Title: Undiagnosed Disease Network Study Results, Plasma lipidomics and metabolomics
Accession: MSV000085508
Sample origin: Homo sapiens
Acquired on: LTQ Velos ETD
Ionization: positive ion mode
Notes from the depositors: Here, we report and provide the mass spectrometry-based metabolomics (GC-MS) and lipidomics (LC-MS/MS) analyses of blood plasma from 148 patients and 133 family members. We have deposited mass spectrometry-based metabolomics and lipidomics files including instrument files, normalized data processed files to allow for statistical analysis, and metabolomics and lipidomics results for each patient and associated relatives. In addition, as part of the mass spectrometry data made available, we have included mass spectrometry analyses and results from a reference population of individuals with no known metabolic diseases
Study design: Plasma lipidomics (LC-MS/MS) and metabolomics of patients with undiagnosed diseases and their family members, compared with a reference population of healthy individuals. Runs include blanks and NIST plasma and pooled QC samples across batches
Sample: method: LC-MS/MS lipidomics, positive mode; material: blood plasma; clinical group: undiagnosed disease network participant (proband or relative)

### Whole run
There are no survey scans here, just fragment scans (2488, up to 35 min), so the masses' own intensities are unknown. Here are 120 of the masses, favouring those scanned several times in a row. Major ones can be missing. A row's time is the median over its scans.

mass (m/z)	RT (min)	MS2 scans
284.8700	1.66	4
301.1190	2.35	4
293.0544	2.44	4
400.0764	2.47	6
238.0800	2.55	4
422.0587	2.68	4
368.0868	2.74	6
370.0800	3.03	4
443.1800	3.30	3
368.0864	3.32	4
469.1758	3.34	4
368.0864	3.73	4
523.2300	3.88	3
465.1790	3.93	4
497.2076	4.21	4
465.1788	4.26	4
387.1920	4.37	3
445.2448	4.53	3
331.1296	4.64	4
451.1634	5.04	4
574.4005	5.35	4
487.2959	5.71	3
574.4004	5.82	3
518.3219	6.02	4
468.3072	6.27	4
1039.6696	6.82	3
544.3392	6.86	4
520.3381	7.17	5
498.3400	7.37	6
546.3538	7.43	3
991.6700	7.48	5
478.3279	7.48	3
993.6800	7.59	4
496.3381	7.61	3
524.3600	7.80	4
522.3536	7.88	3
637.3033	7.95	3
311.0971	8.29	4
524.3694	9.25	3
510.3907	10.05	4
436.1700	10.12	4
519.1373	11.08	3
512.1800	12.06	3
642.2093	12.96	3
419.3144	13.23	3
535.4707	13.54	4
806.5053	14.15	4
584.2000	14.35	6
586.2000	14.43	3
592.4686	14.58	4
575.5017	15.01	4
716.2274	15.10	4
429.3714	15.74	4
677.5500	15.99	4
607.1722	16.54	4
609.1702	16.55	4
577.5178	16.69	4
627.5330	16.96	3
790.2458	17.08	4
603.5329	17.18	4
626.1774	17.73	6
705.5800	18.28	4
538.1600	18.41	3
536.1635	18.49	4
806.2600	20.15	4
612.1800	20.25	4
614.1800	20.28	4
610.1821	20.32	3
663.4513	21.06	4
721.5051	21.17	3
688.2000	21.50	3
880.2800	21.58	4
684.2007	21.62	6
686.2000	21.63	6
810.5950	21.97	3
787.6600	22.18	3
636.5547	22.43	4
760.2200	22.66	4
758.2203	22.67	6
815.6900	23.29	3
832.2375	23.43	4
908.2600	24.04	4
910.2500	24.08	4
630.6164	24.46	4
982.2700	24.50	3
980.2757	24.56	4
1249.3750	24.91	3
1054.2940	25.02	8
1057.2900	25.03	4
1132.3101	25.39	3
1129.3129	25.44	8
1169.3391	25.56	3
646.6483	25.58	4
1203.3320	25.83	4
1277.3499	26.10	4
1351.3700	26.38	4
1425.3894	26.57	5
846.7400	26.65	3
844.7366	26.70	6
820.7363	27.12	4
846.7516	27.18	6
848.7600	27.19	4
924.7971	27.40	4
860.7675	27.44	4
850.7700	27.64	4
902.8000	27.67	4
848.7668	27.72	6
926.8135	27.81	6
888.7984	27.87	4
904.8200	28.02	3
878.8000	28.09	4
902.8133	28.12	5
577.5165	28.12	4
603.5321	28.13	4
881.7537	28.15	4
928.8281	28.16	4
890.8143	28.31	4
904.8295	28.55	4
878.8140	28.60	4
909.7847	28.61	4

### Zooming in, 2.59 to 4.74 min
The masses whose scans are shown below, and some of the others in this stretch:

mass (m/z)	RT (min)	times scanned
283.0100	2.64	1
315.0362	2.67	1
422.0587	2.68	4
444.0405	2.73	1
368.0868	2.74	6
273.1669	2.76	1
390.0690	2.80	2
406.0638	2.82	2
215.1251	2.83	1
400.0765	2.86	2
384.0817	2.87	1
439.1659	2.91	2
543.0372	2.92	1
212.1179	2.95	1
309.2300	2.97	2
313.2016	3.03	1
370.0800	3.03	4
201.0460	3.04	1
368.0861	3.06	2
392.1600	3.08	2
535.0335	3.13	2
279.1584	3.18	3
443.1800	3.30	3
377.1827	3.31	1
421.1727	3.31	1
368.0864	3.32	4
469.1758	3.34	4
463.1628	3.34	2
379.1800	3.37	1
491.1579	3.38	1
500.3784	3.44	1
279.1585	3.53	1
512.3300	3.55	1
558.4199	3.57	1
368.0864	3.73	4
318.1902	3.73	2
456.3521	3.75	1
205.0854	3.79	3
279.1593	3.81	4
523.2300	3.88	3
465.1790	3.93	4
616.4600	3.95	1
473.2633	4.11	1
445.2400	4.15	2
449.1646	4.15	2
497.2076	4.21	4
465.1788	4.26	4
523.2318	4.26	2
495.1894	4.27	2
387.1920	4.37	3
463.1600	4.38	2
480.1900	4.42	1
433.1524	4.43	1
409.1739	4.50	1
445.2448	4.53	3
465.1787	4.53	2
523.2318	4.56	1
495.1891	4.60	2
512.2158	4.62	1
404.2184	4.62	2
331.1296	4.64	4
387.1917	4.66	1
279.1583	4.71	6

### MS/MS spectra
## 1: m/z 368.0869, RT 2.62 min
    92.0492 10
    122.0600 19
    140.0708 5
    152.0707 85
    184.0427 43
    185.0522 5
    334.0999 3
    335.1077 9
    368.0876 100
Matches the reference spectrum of Pantoprazole sulfide. Formula C16H15F2N3O3S, ion [M+H]+, structure COc1ccnc(CSc2nc3cc(OC(F)F)ccc3[nH]2)c1OC.
Annotated peaks: 92.0492 C6H6N+; 185.0522 C8H7F2N2O+ from *c1nc2cc(OC(F)F)ccc2[nH]1; 334.0999 C16H14F2N3O3+ (loss of H2S); 335.1077 C16H15F2N3O3+•; 368.0876 precursor

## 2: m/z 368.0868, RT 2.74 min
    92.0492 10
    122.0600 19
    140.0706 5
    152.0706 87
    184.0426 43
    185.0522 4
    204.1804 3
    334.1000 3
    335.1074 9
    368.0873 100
Neutral formula C16H15F2N3O3S ([M+H]+); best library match Pantoprazole sulfide, SMILES COc1ccnc(CSc2nc3cc(OC(F)F)ccc3[nH]2)c1OC. Regioisomers cannot be ruled out by MS2.
Annotated peaks: 92.0492 C6H6N+; 122.0600 C7H8NO+; 185.0522 C8H7F2N2O+ from *c1nc2cc(OC(F)F)ccc2[nH]1; 334.1000 C16H14F2N3O3+ (loss of H2S); 368.0873 precursor

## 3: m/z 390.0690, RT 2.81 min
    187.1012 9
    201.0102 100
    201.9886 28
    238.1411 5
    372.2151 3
Appears at about the same time as scan 1, and together they fit one molecule, C16H15F2N3O3S, as [M+H]+ there and [M+Na]+ here. Tentatively Pantoprazole sulfide, COc1ccnc(CSc2nc3ccc(OC(F)F)cc3[nH]2)c1OC (C16H15F2N3O3S, [M+Na]+). This ion alone may not settle the call. (p = 0.66).
Annotated peaks: 201.9886 C6H2F2N3OS+

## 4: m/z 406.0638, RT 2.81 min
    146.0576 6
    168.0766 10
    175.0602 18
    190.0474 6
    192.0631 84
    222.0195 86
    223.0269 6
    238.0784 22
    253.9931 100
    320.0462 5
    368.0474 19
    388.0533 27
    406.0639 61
[M+Na]+ of Pantoprazole (C16H15F2N3O4S); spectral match. COc1ccnc(C[S+]([O-])c2nc3cc(OC(F)F)ccc3[nH]2)c1OC. (Organoheterocyclic compounds / Benzimidazoles).
Annotated peaks: 146.0576 C7H9NNaO+; 175.0602 C8H10NNaO2+•; 253.9931 C8H5F2N2NaO2S+•; 388.0533 C16H13F2N3NaO3S+ (loss of H2O); 406.0639 precursor

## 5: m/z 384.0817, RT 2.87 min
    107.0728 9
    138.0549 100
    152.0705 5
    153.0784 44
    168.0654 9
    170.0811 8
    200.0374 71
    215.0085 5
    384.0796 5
Comes out with scan 4, and the two masses fit one molecule, C16H15F2N3O4S, as [M+Na]+ there and [M+H]+ here. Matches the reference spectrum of Pantoprazole. Formula C16H15F2N3O4S, ion [M+H]+, structure COc1ccnc(C[S+]([O-])c2nc3cc(OC(F)F)ccc3[nH]2)c1OC.
Annotated peaks: 138.0549 C7H8NO2+ from *c1nccc(OC)c1OC; 152.0705 C8H10NO2+ from *Cc1nccc(OC)c1OC; 200.0374 C8H10NO3S+ from *[S+]([O-])Cc1nccc(OC)c1OC; 384.0796 precursor

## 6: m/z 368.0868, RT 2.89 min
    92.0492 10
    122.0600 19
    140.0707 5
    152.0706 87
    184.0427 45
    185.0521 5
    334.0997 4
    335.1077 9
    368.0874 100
C16H15F2N3O3S, seen as [M+H]+. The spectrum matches Pantoprazole sulfide, COc1ccnc(CSc2nc3cc(OC(F)F)ccc3[nH]2)c1OC (MSI level 2). Isomers are not excluded.
Annotated peaks: 92.0492 C6H6N+; 122.0600 C7H8NO+; 185.0521 C8H7F2N2O+ from *c1nc2cc(OC(F)F)ccc2[nH]1; 334.0997 C16H14F2N3O3+ (loss of H2S); 335.1077 C16H15F2N3O3+•; 368.0874 precursor

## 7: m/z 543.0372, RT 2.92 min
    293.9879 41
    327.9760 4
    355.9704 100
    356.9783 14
Likely inorganic or metal-containing ion. (p = 0.80)

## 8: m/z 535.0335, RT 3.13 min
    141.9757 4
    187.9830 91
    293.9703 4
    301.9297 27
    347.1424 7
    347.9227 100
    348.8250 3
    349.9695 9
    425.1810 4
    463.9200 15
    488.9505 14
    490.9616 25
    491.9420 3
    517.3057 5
Likely inorganic or metal-containing ion. (p = 0.65)

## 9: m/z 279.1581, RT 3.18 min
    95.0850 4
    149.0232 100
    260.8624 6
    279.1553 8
Likely formula C16H22O4 ([M+H]+, ion C16H23O4+). (p = 0.87). Likely class: Benzene and substituted derivatives.
Annotated peaks: 149.0232 C8H5O3+

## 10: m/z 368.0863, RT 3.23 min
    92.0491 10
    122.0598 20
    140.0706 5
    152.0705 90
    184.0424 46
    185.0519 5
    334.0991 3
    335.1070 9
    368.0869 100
Putatively Pantoprazole sulfide (C16H15F2N3O3S, [M+H]+): c1cc(OC)c(OC)c(CSc2nc3cc(OC(F)F)ccc3[nH]2)n1 Isomers are not excluded.
Annotated peaks: 92.0491 C6H6N+; 122.0598 C7H8NO+; 152.0705 C8H10NO2+ from *Cc1nccc(OC)c1OC; 184.0424 C8H10NO2S+ from *SCc1nccc(OC)c1OC; 185.0519 C8H7F2N2O+ from *c1nc2cc(OC(F)F)ccc2[nH]1; 334.0991 C16H14F2N3O3+ (loss of H2S); 335.1070 C16H15F2N3O3+•; 368.0869 precursor

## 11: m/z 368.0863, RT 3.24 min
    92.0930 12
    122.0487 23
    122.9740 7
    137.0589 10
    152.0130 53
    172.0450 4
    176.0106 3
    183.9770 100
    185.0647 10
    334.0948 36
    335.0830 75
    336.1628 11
C16H15F2N3O3S, seen as [M+H]+; assigned to Pantoprazole sulfide, COc1ccnc(CSc2nc3ccc(OC(F)F)cc3[nH]2)c1OC. (p = 0.91). Likely class: Benzimidazoles. A better scan would help confirm this.
Structure candidates for C16H15F2N3O3S [M+H]+, most likely first: Pantoprazole sulfide, COc1ccnc(CSc2nc3ccc(OC(F)F)cc3[nH]2)c1OC 0.91; none of these 0.09
Annotated peaks: 137.0589 C8H9O2+

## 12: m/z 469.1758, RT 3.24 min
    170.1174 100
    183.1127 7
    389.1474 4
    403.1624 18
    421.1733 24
Ranked ion formulas (unconfirmed): C23H30N2NaO5S+ 0.08. Mass differences fit CH4S to 421.1733. By mass alone: 170.1174 C9H16NO2+.

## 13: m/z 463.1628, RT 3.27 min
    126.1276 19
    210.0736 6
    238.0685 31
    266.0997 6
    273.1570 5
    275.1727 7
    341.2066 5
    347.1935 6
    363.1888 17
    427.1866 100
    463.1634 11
Mass differences fit HCl to 427.1866. By mass alone: 126.1276 C8H16N+.

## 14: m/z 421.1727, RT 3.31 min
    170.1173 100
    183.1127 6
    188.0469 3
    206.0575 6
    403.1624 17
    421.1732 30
Ranked ion formulas (unconfirmed): C22H26N2NaO5+ 0.13. Mass differences fit H2O to 403.1624. By mass alone: 170.1173 C9H16NO2+.

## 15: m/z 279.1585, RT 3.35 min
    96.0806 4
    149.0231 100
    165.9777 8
Likely formula C16H22O4 ([M+H]+, ion C16H23O4+). (p = 0.77).
Structure candidates for C16H22O4 [M+H]+, most likely first: Diisobutyl phthalate, CC(C)COC(=O)c1ccccc1C(=O)OCC(C)C 0.27; Dibutyl phthalate, CCCCOC(=O)c1ccccc1C(=O)OCCCC 0.07; Octyl hydrogen phthalate, CCCCCCCCOC(=O)c1ccccc1C(=O)O 0.06; none of these 0.60
Annotated peaks: 149.0231 C8H5O3+

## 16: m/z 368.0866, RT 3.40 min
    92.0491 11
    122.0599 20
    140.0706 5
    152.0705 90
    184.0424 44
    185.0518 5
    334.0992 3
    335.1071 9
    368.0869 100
Putatively Pantoprazole sulfide (C16H15F2N3O3S, [M+H]+): COc1ccnc(CSc2nc3cc(OC(F)F)ccc3[nH]2)c1OC.
Annotated peaks: 92.0491 C6H6N+; 122.0599 C7H8NO+; 152.0705 C8H10NO2+ from *Cc1nccc(OC)c1OC; 184.0424 C8H10NO2S+ from *SCc1nccc(OC)c1OC; 185.0518 C8H7F2N2O+ from *c1nc2cc(OC(F)F)ccc2[nH]1; 334.0992 C16H14F2N3O3+ (loss of H2S); 335.1071 C16H15F2N3O3+•; 368.0869 precursor

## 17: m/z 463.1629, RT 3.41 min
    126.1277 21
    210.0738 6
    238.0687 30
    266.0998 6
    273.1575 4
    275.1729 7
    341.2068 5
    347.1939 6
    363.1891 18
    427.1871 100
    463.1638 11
Mass differences fit HCl to 427.1871. By mass alone: 126.1277 C8H16N+.

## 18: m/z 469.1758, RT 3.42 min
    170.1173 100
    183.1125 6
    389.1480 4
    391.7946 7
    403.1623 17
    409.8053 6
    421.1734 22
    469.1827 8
Mass differences fit CH4S to 421.1734. By mass alone: 170.1173 C9H16NO2+.

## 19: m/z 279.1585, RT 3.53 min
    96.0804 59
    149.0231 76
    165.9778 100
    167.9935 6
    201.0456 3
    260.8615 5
Ion formula C16H23O4+; adduct and structure open. A better scan would help confirm this.

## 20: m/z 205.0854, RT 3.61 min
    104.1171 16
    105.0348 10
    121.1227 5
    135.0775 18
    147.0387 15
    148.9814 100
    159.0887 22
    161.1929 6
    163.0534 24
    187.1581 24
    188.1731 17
Best ion formula, uncertain: C12H13O3+. A better scan would help confirm this. Much of the strong signal is not assigned to this ion.

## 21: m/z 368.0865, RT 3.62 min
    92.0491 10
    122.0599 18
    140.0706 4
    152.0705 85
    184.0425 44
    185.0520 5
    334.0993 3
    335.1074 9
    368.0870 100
C16H15F2N3O3S, seen as [M+H]+. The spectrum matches Pantoprazole sulfide, COc1ccnc(CSc2nc3cc(OC(F)F)ccc3[nH]2)c1OC (MSI level 2).
Annotated peaks: 92.0491 C6H6N+; 122.0599 C7H8NO+; 152.0705 C8H10NO2+ from *Cc1nccc(OC)c1OC; 184.0425 C8H10NO2S+ from *SCc1nccc(OC)c1OC; 185.0520 C8H7F2N2O+ from *c1nc2cc(OC(F)F)ccc2[nH]1; 334.0993 C16H14F2N3O3+ (loss of H2S); 335.1074 C16H15F2N3O3+•; 368.0870 precursor

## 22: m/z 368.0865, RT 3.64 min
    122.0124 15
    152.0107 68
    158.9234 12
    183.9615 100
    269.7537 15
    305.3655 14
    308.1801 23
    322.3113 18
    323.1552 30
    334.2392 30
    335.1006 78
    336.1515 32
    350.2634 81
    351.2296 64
Ion formula C16H16F2N3O3S+; adduct and structure open. A better scan would help confirm this.

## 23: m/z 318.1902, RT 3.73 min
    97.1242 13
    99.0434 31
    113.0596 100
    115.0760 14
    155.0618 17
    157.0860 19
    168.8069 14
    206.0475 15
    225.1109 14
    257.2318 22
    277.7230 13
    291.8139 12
Best ion formula, uncertain: C15H28NO6+. (p = 0.66).
Annotated peaks: 99.0434 C5H7O2+; 113.0596 C6H9O2+; 115.0760 C6H11O2+; 157.0860 C8H13O3+; 225.1109 C12H17O4+

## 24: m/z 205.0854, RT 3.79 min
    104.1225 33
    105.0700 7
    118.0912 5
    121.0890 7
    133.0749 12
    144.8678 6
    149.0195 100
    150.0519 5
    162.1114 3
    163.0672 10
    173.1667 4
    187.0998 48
Best ion formula, uncertain: C12H13O3+. A better scan would help confirm this. Much of the strong signal is not assigned to this ion.

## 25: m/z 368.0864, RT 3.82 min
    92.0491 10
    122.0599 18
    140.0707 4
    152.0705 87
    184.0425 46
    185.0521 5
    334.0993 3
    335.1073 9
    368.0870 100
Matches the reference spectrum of Pantoprazole sulfide. Formula C16H15F2N3O3S, ion [M+H]+, structure COc1ccnc(CSc2nc3cc(OC(F)F)ccc3[nH]2)c1OC. Isomers are not excluded.
Annotated peaks: 92.0491 C6H6N+; 122.0599 C7H8NO+; 152.0705 C8H10NO2+ from *Cc1nccc(OC)c1OC; 184.0425 C8H10NO2S+ from *SCc1nccc(OC)c1OC; 185.0521 C8H7F2N2O+ from *c1nc2cc(OC(F)F)ccc2[nH]1; 334.0993 C16H14F2N3O3+ (loss of H2S); 335.1073 C16H15F2N3O3+•; 368.0870 precursor

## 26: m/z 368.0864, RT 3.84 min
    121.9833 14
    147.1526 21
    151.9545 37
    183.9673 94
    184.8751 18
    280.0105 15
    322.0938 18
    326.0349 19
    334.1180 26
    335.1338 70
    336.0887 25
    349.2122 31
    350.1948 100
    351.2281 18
Ion formula C16H16F2N3O3S+; adduct and structure open. A better scan would help confirm this.

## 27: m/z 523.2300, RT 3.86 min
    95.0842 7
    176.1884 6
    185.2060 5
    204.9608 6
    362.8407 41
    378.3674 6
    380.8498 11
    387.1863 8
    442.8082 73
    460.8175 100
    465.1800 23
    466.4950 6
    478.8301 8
Best ion formula, uncertain: C28H36NaO8+. A better scan would help confirm this.

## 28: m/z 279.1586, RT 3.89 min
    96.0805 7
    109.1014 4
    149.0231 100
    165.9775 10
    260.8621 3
Likely formula C16H22O4 ([M+H]+, ion C16H23O4+). (p = 0.70). Likely class: Benzene and substituted derivatives. A better scan would help confirm this.
Structure candidates for C16H22O4 [M+H]+, most likely first: Diisobutyl phthalate, CC(C)COC(=O)c1ccccc1C(=O)OCC(C)C 0.23; Octyl hydrogen phthalate, CCCCCCCCOC(=O)c1ccccc1C(=O)O 0.06; Dibutyl phthalate, CCCCOC(=O)c1ccccc1C(=O)OCCCC 0.06; none of these 0.65
Annotated peaks: 149.0231 C8H5O3+

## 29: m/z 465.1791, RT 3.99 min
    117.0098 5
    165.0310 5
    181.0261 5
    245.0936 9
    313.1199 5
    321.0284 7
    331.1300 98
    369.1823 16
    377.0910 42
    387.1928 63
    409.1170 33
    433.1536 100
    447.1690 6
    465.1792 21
Ranked ion formulas (unconfirmed): C20H35O8P2+ 0.71. The first would be C20H34O8P2 as [M+H]+. Assuming C20H35O8P2+: assigned ions: 447.1690 C20H33O7P2+, 433.1536 C19H31O7P2+, 409.1170 C16H27O8P2+, 377.0910 C15H23O7P2+, 369.1823 C19H30O5P+, 321.0284 C11H15O7P2+, 313.1199 C15H22O5P+, 245.0936 C11H18O4P+, 181.0261 C5H10O5P+, 165.0310 C5H10O4P+. Mass differences fit CH4O to 433.1536, C4H8 to 409.1170.

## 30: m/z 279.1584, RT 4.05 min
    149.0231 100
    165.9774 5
Likely formula C16H22O4 ([M+H]+, ion C16H23O4+). (p = 0.95). Likely class: Benzene and substituted derivatives.
Annotated peaks: 149.0231 C8H5O3+

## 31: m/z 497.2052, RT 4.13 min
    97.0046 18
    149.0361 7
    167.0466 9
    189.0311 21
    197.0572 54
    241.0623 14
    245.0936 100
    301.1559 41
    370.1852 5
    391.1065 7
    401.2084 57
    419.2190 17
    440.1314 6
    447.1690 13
Best ion formula, uncertain: C21H39O9P2+. (p = 0.51).
Annotated peaks: 97.0046 CH6O3P+; 149.0361 C5H10O3P+; 167.0466 C5H12O4P+; 189.0311 C7H10O4P+; 197.0572 C6H14O5P+; 241.0623 C11H14O4P+; 245.0936 C11H18O4P+; 301.1559 C15H26O4P+; 401.2084 C20H34O6P+ (loss of CH5O3P); 447.1690 C20H33O7P2+

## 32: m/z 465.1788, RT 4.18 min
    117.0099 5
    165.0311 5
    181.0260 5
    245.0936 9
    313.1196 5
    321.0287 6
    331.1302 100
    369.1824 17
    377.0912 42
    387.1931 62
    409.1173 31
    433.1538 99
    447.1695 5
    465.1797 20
Ranked ion formulas (unconfirmed): C20H35O8P2+ 0.82. The first would be C20H34O8P2 as [M+H]+. Assuming C20H35O8P2+: peaks explained: 447.1695 C20H33O7P2+, 433.1538 C19H31O7P2+, 409.1173 C16H27O8P2+, 377.0912 C15H23O7P2+, 369.1824 C19H30O5P+, 321.0287 C11H15O7P2+, 313.1196 C15H22O5P+, 245.0936 C11H18O4P+, 181.0260 C5H10O5P+, 165.0311 C5H10O4P+. Mass differences fit CH4O to 433.1538, C4H8 to 409.1173.

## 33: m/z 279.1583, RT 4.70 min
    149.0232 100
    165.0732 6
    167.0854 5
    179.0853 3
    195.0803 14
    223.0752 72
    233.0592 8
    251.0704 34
Likely formula C16H22O4 ([M+H]+, ion C16H23O4+). (p = 0.99). Likely class: Benzene and substituted derivatives.
Annotated peaks: 149.0232 C8H5O3+; 167.0854 C13H11+; 195.0803 C14H11O+

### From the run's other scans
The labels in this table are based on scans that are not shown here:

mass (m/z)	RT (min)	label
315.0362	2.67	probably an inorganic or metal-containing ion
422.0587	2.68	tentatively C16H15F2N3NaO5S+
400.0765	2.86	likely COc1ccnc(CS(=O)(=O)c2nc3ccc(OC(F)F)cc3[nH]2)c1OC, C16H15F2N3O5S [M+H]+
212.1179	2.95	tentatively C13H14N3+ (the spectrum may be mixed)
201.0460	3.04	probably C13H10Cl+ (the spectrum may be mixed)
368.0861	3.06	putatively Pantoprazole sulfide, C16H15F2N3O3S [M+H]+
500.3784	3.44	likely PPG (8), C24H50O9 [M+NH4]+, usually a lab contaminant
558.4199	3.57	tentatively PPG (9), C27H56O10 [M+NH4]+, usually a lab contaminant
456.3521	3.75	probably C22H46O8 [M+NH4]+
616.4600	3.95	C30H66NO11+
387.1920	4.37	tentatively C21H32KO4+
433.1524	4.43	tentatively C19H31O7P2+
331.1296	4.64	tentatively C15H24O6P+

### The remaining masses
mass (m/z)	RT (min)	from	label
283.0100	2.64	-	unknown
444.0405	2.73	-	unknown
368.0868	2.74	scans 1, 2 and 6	putatively Pantoprazole sulfide, C16H15F2N3O3S [M+H]+
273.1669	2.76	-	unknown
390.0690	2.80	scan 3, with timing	probably [M+Na]+ of the molecule that gives 368.0868 (putatively Pantoprazole sulfide)
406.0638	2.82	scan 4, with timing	probably [M+Na]+ of the molecule that gives 384.0817 (putatively Pantoprazole)
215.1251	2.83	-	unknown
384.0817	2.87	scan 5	putatively Pantoprazole, C16H15F2N3O4S [M+H]+
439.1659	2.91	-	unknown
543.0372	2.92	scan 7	probably an inorganic or metal-containing ion
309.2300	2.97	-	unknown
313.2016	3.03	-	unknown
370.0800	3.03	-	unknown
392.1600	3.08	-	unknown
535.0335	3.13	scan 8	probably an inorganic or metal-containing ion
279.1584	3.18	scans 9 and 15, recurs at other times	probably C16H22O4 [M+H]+ (perhaps background, or a peak's tail)
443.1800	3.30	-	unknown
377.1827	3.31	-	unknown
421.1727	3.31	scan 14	unknown
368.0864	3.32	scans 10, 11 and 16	putatively Pantoprazole sulfide, C16H15F2N3O3S [M+H]+
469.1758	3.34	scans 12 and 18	unknown
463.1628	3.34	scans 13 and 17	unknown
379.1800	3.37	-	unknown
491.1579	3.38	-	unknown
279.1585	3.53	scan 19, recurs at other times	probably C16H23O4+ (perhaps background, or a peak's tail)
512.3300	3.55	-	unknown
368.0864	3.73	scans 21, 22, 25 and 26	putatively Pantoprazole sulfide, C16H15F2N3O3S [M+H]+
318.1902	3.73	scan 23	tentatively C15H28NO6+
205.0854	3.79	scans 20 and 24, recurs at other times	tentatively C12H13O3+ (the spectrum may be mixed) (perhaps background, or a peak's tail)
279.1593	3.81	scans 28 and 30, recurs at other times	probably C16H22O4 [M+H]+ (perhaps background, or a peak's tail)
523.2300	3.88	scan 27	tentatively C28H36NaO8+
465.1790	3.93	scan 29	unknown
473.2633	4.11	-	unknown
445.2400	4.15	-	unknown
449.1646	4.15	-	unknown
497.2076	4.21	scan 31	tentatively C21H39O9P2+
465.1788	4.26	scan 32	unknown
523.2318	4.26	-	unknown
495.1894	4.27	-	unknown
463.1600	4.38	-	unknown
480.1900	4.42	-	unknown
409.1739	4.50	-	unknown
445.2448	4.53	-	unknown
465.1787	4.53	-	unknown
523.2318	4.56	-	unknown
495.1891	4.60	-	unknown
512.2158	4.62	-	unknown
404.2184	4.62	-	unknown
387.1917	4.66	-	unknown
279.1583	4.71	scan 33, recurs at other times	probably C16H22O4 [M+H]+ (perhaps background, or a peak's tail)

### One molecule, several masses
- At 2.74 min, 2 masses probably come from one molecule, putatively Pantoprazole sulfide (C16H15F2N3O3S): 368.0868 [M+H]+ and 390.0690 [M+Na]+.
- At 2.87 min, 2 masses probably come from one molecule, putatively Pantoprazole (C16H15F2N3O4S): 384.0817 [M+H]+ and 406.0638 [M+Na]+.